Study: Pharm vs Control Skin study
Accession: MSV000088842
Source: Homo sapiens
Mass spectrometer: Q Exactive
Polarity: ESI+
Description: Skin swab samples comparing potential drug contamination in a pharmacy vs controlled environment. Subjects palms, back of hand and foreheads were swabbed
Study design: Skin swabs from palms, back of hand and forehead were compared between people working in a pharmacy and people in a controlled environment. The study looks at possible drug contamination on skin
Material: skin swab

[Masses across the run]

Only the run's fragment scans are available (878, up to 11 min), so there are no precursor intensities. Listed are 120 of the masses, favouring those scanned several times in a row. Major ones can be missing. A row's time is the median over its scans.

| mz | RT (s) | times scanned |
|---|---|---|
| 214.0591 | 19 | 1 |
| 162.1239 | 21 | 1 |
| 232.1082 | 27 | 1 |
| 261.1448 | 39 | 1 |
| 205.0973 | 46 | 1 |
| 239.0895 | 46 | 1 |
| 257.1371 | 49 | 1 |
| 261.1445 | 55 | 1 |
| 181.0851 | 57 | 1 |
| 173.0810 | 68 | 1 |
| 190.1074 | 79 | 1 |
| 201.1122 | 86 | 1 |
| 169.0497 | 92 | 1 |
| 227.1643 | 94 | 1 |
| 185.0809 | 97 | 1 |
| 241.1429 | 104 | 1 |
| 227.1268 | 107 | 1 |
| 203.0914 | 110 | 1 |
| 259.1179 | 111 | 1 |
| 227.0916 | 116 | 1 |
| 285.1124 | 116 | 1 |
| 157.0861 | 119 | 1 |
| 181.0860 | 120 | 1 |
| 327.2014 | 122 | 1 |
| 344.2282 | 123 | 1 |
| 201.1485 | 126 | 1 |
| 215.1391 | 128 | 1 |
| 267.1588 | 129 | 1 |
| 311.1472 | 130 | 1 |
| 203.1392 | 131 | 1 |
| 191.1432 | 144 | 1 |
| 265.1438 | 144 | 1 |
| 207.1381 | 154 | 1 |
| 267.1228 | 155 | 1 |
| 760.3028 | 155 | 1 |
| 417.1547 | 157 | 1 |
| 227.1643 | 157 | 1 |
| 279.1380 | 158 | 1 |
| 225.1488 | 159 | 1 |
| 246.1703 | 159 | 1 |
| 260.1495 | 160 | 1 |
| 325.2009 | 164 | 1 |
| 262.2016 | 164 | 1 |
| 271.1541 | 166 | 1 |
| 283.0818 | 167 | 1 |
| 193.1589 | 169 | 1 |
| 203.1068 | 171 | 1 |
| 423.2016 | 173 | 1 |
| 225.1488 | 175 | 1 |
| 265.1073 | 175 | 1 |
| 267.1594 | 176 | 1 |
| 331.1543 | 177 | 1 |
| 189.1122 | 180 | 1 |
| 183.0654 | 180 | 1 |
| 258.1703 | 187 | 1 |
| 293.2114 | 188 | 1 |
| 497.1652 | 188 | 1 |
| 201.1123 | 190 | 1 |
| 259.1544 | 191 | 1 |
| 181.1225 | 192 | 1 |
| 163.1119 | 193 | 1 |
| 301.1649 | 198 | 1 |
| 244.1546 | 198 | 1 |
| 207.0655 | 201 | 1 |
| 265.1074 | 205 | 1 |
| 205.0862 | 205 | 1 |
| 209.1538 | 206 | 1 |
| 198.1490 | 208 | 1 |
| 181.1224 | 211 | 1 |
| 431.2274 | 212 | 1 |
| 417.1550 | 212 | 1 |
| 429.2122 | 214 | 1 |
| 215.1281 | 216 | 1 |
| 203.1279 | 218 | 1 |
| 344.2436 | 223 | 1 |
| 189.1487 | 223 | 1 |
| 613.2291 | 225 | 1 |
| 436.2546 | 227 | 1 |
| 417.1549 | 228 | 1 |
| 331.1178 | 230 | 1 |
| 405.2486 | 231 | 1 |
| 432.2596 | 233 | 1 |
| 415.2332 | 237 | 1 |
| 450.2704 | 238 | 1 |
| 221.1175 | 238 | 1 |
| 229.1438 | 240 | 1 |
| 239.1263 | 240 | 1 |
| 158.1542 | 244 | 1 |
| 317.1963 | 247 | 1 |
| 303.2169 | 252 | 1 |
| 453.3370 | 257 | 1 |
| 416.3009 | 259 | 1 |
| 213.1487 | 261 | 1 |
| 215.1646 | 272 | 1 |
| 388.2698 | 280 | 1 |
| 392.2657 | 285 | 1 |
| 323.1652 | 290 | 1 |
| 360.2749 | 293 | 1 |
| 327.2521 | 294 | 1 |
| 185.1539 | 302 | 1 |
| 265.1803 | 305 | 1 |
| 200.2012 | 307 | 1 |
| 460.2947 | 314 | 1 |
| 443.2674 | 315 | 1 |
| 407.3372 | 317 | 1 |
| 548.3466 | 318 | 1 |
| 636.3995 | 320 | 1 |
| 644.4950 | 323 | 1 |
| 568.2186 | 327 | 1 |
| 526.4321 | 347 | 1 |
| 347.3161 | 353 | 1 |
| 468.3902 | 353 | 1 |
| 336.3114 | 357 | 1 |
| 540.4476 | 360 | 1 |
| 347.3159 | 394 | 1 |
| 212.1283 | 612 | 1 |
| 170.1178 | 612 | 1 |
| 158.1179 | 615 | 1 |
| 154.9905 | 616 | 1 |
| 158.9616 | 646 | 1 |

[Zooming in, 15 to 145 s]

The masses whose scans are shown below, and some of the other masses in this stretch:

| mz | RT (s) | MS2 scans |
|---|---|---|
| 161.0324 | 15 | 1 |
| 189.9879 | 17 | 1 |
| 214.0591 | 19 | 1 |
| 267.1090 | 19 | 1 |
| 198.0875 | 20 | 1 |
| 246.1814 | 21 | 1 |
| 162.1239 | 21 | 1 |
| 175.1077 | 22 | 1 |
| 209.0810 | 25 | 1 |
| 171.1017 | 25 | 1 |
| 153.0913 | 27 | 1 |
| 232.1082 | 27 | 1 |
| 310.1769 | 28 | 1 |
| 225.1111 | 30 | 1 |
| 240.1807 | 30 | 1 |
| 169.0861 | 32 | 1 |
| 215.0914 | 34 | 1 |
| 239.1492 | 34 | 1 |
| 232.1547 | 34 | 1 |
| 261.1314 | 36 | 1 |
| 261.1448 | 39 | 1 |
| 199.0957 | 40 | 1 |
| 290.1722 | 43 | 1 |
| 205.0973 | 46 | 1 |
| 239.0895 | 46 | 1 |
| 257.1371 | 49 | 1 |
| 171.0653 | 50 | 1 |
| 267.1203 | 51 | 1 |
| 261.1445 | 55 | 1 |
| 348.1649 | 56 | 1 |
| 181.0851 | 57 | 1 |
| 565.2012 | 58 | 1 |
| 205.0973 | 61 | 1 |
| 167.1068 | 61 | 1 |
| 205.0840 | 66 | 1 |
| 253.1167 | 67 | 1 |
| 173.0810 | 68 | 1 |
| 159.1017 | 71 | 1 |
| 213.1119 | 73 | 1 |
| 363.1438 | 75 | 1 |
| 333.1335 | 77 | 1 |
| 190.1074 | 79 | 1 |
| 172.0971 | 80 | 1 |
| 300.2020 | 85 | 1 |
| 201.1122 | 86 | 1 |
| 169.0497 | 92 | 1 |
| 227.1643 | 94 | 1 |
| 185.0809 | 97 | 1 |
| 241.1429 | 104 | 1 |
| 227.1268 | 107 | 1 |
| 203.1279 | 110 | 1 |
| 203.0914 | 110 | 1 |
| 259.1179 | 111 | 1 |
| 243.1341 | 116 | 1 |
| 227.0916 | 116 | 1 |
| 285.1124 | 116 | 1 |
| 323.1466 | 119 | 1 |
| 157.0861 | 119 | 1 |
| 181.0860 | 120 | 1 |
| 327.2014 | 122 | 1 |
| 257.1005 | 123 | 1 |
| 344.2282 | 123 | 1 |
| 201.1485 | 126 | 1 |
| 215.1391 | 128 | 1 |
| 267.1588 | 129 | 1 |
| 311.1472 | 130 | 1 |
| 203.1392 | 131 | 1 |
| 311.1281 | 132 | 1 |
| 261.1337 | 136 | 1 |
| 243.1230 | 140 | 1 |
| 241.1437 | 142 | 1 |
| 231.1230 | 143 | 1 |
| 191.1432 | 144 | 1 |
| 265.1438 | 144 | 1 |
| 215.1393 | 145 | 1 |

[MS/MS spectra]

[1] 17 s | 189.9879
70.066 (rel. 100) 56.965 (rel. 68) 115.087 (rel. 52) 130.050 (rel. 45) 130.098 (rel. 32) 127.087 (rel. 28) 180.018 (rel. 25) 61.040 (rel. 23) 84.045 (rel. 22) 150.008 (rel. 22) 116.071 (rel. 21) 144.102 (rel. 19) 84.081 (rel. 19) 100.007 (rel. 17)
No annotation.

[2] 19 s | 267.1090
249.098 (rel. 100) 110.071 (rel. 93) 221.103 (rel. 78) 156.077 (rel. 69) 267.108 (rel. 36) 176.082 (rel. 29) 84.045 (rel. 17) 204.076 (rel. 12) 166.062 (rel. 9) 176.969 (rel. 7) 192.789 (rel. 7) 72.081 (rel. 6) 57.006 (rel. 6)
[M+H]+ of C11H14N4O4; a weak lead is O=C1CCC(C(=O)NC(Cc2cnc[nH]2)C(=O)O)N1 or something close to it. (p = 0.60). Class: Carboxylic acids and derivatives.
Peak assignments:
  72.081: C4H10N+
  84.045: C4H6NO+
  110.071: C5H8N3+
  156.077: C6H10N3O2+
  176.082: C9H10N3O+
  204.076: C10H10N3O2+
  221.103: C10H13N4O2+
  249.098: C11H13N4O3+
  267.108: C11H15N4O4+ precursor

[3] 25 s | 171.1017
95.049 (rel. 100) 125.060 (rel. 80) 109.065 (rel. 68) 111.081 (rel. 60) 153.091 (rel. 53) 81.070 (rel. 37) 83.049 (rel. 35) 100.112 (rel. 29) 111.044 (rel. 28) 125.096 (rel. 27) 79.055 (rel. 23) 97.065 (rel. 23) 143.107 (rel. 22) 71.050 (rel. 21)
Precursor loses H2O to 153.091, CH2O2 to 125.096, C2H6O to 125.060, C2H4O2 to 111.081. Low-mass fragments fit 153.091 C9H13O2+, 143.107 C8H15O2+, 125.096 C8H13O+, 125.060 C7H9O2+, 111.081 C7H11O+, 111.044 C6H7O2+, 109.065 C7H9O+, 97.065 C6H9O+, 95.049 C6H7O+, 83.049 C5H7O+, 81.070 C6H9+, 79.055 C6H7+, 71.050 C4H7O+.

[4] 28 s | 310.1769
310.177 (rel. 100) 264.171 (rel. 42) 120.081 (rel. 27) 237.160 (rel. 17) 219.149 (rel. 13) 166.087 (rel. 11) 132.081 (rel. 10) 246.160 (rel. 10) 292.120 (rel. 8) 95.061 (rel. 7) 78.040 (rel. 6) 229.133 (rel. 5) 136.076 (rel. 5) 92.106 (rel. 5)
C15H24N3O4+; most likely C15H23N3O4 as [M+H]+. No structure assigned. (p = 0.84). Class: Carboxylic acids and derivatives.
Peak assignments:
  95.061: C5H7N2+
  120.081: C8H10N+
  132.081: C9H10N+
  136.076: C8H10NO+
  166.087: C9H12NO2+
  219.149: C13H19N2O+
  229.133: C14H17N2O+
  237.160: C13H21N2O2+
  246.160: C14H20N3O+
  264.171: C14H22N3O2+
  310.177: C15H24N3O4+ precursor

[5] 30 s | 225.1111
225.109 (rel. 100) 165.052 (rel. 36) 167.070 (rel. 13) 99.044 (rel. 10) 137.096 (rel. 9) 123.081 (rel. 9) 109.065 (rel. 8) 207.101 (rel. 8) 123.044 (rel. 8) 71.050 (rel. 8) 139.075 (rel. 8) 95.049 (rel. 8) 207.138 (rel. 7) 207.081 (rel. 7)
Precursor loses H2O to 207.101. Low-mass fragments fit 139.075 C8H11O2+, 137.096 C9H13O+, 123.044 C7H7O2+, 109.065 C7H9O+, 99.044 C5H7O2+, 95.049 C6H7O+.

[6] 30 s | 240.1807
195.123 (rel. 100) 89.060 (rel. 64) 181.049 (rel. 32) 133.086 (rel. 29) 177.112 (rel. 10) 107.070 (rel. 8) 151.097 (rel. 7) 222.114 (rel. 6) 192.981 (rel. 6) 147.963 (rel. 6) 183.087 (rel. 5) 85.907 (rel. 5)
Likely 3,6,9,12-Tetraoxatetradecan-1-ol, CCOCCOCCOCCOCCO (C10H22O5, [M+NH4]+). (p = 0.71). Class: Organooxygen compounds.
Peak assignments:
  89.060: C4H9O2+
  107.070: C4H11O3+
  151.097: C6H15O4+
  177.112: C8H17O4+
  195.123: C8H19O5+
Candidates for C10H22O5 [M+NH4]+, with the chance of each:
  3,6,9,12-Tetraoxatetradecan-1-ol, CCOCCOCCOCCOCCO (0.71)
  not listed (0.29)

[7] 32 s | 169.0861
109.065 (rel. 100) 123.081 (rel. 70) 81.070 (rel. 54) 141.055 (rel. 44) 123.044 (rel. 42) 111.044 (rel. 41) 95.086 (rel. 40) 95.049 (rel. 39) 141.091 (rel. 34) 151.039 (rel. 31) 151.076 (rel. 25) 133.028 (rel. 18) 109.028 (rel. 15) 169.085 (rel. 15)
The ion is C9H13O3+. A better scan would help confirm this. (p = 0.98).
Peak assignments:
  81.070: C6H9+
  95.049: C6H7O+
  95.086: C7H11+
  109.028: C6H5O2+
  109.065: C7H9O+
  111.044: C6H7O2+
  123.044: C7H7O2+
  141.055: C7H9O3+
  141.091: C8H13O2+
  151.076: C9H11O2+
  169.085: C9H13O3+ precursor

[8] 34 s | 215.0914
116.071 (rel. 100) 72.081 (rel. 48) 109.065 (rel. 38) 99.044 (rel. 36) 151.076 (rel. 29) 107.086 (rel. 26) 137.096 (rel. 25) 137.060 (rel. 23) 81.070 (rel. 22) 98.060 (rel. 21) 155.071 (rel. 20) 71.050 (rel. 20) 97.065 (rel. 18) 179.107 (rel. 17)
Precursor loses C2H4O2 to 155.071, CH2O2 + H2O to 151.076. Low-mass fragments fit 155.071 C8H11O3+, 151.076 C9H11O2+, 137.096 C9H13O+, 137.060 C8H9O2+, 109.065 C7H9O+, 107.086 C8H11+, 99.044 C5H7O2+, 98.060 C5H8NO+, 97.065 C6H9O+, 81.070 C6H9+, 72.081 C4H10N+, 71.050 C4H7O+.

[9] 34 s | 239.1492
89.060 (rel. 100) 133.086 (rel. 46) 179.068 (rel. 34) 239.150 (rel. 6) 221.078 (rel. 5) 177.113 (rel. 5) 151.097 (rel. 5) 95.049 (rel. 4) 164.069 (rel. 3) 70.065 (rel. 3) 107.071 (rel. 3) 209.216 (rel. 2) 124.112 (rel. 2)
Likely pentaethylene glycol, OCCOCCOCCOCCOCCO (C10H22O6, [M+H]+). (p = 0.87). Class: Organooxygen compounds.
Peak assignments:
  89.060: C4H9O2+
  133.086: C6H13O3+
  151.097: C6H15O4+
  177.113: C8H17O4+
  239.150: C10H23O6+ precursor
Candidates for C10H22O6 [M+H]+, with the chance of each:
  pentaethylene glycol, OCCOCCOCCOCCOCCO (0.87)
  not listed (0.13)

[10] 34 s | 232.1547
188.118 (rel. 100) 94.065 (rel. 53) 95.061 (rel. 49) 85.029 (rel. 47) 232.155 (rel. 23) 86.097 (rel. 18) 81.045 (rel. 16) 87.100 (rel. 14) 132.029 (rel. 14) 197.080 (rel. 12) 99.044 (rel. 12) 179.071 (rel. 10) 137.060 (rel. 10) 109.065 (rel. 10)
Best ion formula, uncertain: C11H22NO4+. Much of the strong signal is not assigned to this ion.

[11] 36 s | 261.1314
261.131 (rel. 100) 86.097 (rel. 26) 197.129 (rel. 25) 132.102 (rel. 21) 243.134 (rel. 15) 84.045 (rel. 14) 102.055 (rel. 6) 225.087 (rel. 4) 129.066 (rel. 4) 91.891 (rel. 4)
Comes out with scan 9, and together they fit one molecule, C10H22O6, as [M+H]+ there and [M+Na]+ here. Going by this scan only: Low-mass fragments fit 132.102 C6H14NO2+, 129.066 C5H9N2O2+, 102.055 C4H8NO2+, 86.097 C5H12N+, 84.045 C4H6NO+. Often a marker: 86.097 (leucine or isoleucine immonium), 84.045 (glutamate or glutamine fragment); isomers are possible.

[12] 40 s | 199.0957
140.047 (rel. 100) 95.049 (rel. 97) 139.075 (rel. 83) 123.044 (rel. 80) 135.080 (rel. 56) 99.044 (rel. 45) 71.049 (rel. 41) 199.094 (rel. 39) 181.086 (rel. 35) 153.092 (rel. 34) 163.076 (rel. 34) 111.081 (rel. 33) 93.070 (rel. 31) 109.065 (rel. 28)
Precursor loses H2O to 181.086, 2 H2O to 163.076, C2H4O2 to 139.075, CH2O2 + H2O to 135.080. Low-mass fragments fit 139.075 C8H11O2+, 135.080 C9H11O+, 123.044 C7H7O2+, 111.081 C7H11O+, 109.065 C7H9O+, 99.044 C5H7O2+, 95.049 C6H7O+, 93.070 C7H9+, 71.049 C4H7O+.

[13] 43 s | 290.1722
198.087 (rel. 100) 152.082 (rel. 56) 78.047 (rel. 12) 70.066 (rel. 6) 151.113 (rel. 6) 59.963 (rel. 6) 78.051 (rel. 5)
Low-mass fragments fit 70.066 C4H8N+.

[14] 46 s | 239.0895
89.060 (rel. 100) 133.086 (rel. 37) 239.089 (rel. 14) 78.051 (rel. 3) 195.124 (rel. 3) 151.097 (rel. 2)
C10H16NaO5+; most likely C10H16O5 as [M+Na]+. No structure assigned. A better scan would help confirm this. (p = 0.85).
Peak assignments:
  89.060: C4H9O2+
  133.086: C6H13O3+
  239.089: C10H16NaO5+ precursor

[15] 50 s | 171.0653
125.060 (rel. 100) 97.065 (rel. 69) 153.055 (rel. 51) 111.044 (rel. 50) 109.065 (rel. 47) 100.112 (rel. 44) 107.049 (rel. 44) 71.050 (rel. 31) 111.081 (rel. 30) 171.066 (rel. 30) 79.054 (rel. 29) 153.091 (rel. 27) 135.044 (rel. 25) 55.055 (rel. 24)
C8H11O4+; most likely C8H10O4 as [M+H]+. No structure assigned. (p = 0.77).
Peak assignments:
  55.055: C4H7+
  71.050: C4H7O+
  79.054: C6H7+
  97.065: C6H9O+
  107.049: C7H7O+
  109.065: C7H9O+
  111.044: C6H7O2+
  125.060: C7H9O2+
  135.044: C8H7O2+
  153.055: C8H9O3+
  171.066: C8H11O4+ precursor
Candidates for C8H10O4 [M+H]+, with the chance of each:
  3,4-dihydroxyphenylglycol, OCC(O)c1ccc(O)c(O)c1 (0.07)
  1,6-dihydroxy-2-methylcyclohexa-2,4-dienecarboxylic acid, CC1=CC=CC(O)C1(O)C(=O)O (0.03)
  not listed (0.90)

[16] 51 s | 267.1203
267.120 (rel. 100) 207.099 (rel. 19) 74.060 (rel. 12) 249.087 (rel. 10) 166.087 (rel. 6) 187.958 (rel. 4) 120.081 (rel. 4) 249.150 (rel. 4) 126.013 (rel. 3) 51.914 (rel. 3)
Precursor loses C2H4O2 to 207.099. Low-mass fragments fit 120.081 C8H10N+, 74.060 C3H8NO+. Often a marker: 120.081 (phenylalanine immonium); isomers are possible.

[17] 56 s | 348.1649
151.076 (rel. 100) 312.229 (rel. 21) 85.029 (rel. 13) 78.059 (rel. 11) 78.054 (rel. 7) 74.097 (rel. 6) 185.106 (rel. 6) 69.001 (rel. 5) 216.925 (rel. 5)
Best ion formula, uncertain: C15H26NO8+. A better scan would help confirm this. (p = 0.87).
Peak assignments:
  85.029: C4H5O2+
  151.076: C9H11O2+
Candidates for C15H22O8 [M+NH4]+, with the chance of each:
  1-(p-Hydroxyphenyl)propylene glycol 4'-glucoside, CC(O)C(O)c1ccc(OC2OC(CO)C(O)C(O)C2O)cc1 (0.12)
  not listed (0.88)

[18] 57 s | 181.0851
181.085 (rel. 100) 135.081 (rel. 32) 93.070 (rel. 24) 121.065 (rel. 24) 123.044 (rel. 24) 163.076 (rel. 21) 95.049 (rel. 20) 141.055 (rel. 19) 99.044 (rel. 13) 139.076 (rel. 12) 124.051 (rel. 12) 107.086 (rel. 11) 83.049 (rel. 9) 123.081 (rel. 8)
Best ion formula, uncertain: C10H13O3+. (p = 0.85).
Peak assignments:
  83.049: C5H7O+
  93.070: C7H9+
  95.049: C6H7O+
  99.044: C5H7O2+
  107.086: C8H11+
  121.065: C8H9O+
  123.044: C7H7O2+
  135.081: C9H11O+
  139.076: C8H11O2+
  141.055: C7H9O3+
  163.076: C10H11O2+
  181.085: C10H13O3+ precursor

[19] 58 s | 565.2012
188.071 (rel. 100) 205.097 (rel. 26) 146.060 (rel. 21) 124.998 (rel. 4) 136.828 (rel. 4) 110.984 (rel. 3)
Candidate ion formulas, none certain: C30H33N2O7S+ 0.28.

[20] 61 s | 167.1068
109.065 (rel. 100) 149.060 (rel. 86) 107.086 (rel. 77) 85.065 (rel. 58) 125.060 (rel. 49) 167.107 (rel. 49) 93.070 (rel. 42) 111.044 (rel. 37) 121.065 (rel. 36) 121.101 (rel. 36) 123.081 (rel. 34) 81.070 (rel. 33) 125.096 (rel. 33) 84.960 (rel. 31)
C10H15O2+; most likely C10H14O2 as [M+H]+. No structure assigned. (p = 0.85).
Peak assignments:
  81.070: C6H9+
  85.065: C5H9O+
  93.070: C7H9+
  107.086: C8H11+
  109.065: C7H9O+
  111.044: C6H7O2+
  121.065: C8H9O+
  121.101: C9H13+
  125.060: C7H9O2+
  125.096: C8H13O+
  167.107: C10H15O2+ precursor

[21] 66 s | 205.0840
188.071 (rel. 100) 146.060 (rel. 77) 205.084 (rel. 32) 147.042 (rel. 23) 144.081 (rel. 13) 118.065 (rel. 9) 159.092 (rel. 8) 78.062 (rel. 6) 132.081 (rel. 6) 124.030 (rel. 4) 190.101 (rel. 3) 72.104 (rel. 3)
Best ion formula, uncertain: C10H14NaO3+. This ion alone may not settle the call. Much of the strong signal is not assigned to this ion.

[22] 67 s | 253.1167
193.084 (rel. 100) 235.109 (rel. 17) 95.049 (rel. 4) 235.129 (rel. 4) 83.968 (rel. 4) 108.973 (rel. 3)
Best ion formula, uncertain: C10H18N2NaO4+. A better scan would help confirm this. (p = 0.76).
Peak assignments:
  193.084: C9H14NaO3+

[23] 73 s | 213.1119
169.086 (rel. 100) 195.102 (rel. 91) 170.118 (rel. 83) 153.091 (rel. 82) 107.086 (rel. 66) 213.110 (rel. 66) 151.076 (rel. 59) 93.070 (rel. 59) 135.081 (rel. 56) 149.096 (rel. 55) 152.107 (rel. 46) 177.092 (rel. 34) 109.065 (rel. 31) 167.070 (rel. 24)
Precursor loses H2O to 195.102, 2 H2O to 177.092, C2H4O2 to 153.091, CH2O2 + H2O to 149.096. Low-mass fragments fit 169.086 C9H13O3+, 167.070 C9H11O3+, 153.091 C9H13O2+, 152.107 C9H14NO+, 151.076 C9H11O2+, 149.096 C10H13O+, 135.081 C9H11O+, 109.065 C7H9O+, 107.086 C8H11+, 93.070 C7H9+.

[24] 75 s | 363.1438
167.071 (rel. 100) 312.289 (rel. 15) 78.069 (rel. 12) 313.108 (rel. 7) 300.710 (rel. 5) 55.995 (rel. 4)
C19H23O7+; most likely C19H22O7 as [M+H]+. No structure assigned. (p = 0.81).
Peak assignments:
  167.071: C9H11O3+
  313.108: C18H17O5+

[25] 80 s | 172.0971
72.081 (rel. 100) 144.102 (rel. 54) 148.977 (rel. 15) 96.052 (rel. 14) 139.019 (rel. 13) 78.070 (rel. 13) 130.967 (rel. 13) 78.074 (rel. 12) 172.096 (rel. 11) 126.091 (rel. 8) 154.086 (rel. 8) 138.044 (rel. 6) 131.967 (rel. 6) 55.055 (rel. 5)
The ion is C8H14NO3+. A better scan would help confirm this. (p = 0.97).
Peak assignments:
  55.055: C4H7+
  72.081: C4H10N+
  126.091: C7H12NO+
  144.102: C7H14NO2+
  154.086: C8H12NO2+
  172.096: C8H14NO3+ precursor
Candidates for C8H15NO4 [M+H-H2O]+, with the chance of each:
  N-Lactoyl-valine (N-Lac-Val), CC(O)C(=O)NC(C(=O)O)C(C)C (0.12)
  not listed (0.88)

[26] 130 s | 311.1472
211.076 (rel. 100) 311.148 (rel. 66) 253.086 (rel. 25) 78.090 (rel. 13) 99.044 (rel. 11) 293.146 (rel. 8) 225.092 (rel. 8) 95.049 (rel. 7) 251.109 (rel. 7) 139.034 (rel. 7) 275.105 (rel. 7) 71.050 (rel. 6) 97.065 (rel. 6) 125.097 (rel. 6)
Low-mass fragments fit 99.044 C5H7O2+, 97.065 C6H9O+, 95.049 C6H7O+, 71.050 C4H7O+.

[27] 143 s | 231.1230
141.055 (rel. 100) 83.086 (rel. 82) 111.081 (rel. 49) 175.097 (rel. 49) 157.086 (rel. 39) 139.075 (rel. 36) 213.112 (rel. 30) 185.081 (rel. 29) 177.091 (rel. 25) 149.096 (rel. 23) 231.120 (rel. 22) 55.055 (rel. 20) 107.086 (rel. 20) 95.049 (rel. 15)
C11H19O5+; most likely C11H18O5 as [M+H]+. No structure assigned. (p = 0.80).
Peak assignments:
  55.055: C4H7+
  83.086: C6H11+
  95.049: C6H7O+
  107.086: C8H11+
  111.081: C7H11O+
  139.075: C8H11O2+
  141.055: C7H9O3+
  149.096: C10H13O+
  157.086: C8H13O3+
  175.097: C8H15O4+
  177.091: C11H13O2+
  185.081: C9H13O4+
  213.112: C11H17O4+
Candidates for C11H18O5 [M+H]+, with the chance of each:
  8-(oxiran-2-ylmethoxy)-8-oxooctanoic acid, O=C(O)CCCCCCC(=O)OCC1CO1 (0.25)
  not listed (0.75)

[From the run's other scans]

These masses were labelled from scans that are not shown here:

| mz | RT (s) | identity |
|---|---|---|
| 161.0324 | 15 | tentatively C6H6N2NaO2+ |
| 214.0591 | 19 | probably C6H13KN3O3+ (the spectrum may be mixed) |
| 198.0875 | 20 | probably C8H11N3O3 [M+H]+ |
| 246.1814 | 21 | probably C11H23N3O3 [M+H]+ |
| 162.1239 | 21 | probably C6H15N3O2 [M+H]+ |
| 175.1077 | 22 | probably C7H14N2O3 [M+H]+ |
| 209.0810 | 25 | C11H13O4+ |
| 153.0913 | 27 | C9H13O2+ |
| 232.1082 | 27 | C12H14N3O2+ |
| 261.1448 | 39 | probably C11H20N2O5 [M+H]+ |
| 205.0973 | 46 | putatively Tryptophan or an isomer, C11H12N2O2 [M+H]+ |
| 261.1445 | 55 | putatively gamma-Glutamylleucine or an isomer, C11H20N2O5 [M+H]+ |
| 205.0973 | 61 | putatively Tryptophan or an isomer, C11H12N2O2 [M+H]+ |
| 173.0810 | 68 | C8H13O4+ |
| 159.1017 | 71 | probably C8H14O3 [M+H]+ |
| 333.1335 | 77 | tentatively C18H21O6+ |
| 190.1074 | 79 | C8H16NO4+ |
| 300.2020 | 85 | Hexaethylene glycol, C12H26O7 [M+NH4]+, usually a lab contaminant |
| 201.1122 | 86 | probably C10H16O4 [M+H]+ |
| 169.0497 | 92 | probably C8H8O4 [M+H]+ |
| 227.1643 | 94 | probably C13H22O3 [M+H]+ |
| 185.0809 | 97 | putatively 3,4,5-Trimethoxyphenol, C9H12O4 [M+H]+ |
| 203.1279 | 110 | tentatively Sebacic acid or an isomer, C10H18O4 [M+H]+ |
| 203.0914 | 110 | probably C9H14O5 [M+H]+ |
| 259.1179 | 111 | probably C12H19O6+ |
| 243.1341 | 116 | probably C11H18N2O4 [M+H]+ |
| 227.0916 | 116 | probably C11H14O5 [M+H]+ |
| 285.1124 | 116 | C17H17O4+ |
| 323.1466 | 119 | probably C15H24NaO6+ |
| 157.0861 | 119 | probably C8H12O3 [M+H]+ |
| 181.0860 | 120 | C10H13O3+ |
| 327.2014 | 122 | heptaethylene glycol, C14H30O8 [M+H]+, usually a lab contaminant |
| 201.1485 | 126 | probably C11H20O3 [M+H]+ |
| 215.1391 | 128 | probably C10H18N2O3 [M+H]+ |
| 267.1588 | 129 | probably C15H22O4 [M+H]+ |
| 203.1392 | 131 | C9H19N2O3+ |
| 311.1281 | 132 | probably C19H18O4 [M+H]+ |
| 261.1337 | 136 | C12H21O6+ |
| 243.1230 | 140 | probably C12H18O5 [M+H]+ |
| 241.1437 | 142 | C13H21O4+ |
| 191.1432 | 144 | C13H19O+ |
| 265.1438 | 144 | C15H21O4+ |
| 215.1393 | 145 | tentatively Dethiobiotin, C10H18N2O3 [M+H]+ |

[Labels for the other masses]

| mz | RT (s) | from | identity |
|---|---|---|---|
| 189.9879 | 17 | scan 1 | unlabelled |
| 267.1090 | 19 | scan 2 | tentatively O=C1CCC(C(=O)NC(Cc2cnc[nH]2)C(=O)O)N1 or an isomer, C11H14N4O4 [M+H]+ |
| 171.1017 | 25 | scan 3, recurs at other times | unlabelled (perhaps background, or a peak's tail) |
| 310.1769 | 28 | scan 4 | probably C15H23N3O4 [M+H]+ |
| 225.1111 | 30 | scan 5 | unlabelled |
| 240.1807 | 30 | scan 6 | likely 3,6,9,12-Tetraoxatetradecan-1-ol, C10H22O5 [M+NH4]+, usually a lab contaminant |
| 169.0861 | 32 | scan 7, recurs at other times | probably C9H13O3+ (perhaps background, or a peak's tail) |
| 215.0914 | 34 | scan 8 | unlabelled |
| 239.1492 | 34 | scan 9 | likely pentaethylene glycol, C10H22O6 [M+H]+, usually a lab contaminant |
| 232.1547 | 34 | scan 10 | tentatively C11H22NO4+ (the spectrum may be mixed) |
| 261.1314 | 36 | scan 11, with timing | probably [M+Na]+ of the molecule that gives 239.1492 (likely pentaethylene glycol), usually a lab contaminant |
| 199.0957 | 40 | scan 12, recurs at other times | unlabelled (perhaps background, or a peak's tail) |
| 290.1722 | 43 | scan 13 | unlabelled |
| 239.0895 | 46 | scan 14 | probably C10H16O5 [M+Na]+ |
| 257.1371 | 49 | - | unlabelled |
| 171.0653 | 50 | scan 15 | probably C8H10O4 [M+H]+ |
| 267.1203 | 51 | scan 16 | unlabelled |
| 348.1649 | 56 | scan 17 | tentatively C15H26NO8+ |
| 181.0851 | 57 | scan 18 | tentatively C10H13O3+ |
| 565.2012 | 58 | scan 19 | unlabelled |
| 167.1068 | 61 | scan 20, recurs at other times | probably C10H14O2 [M+H]+ (perhaps background, or a peak's tail) |
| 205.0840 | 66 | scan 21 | tentatively C10H14NaO3+ (the spectrum may be mixed) |
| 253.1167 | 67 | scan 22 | tentatively C10H18N2NaO4+ |
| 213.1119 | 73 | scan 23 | unlabelled |
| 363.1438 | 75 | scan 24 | probably C19H22O7 [M+H]+ |
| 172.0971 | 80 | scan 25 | probably C8H14NO3+ |
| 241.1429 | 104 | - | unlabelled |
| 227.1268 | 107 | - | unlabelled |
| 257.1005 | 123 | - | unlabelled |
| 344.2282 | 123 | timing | probably [M+NH4]+ of the molecule that gives 327.2014 (heptaethylene glycol), usually a lab contaminant |
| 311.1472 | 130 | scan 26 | unlabelled |
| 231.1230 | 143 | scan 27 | probably C11H18O5 [M+H]+ |

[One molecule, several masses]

- At 34 s, 2 masses probably come from one molecule, likely pentaethylene glycol (C10H22O6), usually a lab contaminant: 239.1492 [M+H]+ and 261.1314 [M+Na]+.
- At 122 s, 2 masses probably come from one molecule, heptaethylene glycol (C14H30O8), usually a lab contaminant: 327.2014 [M+H]+ and 344.2282 [M+NH4]+.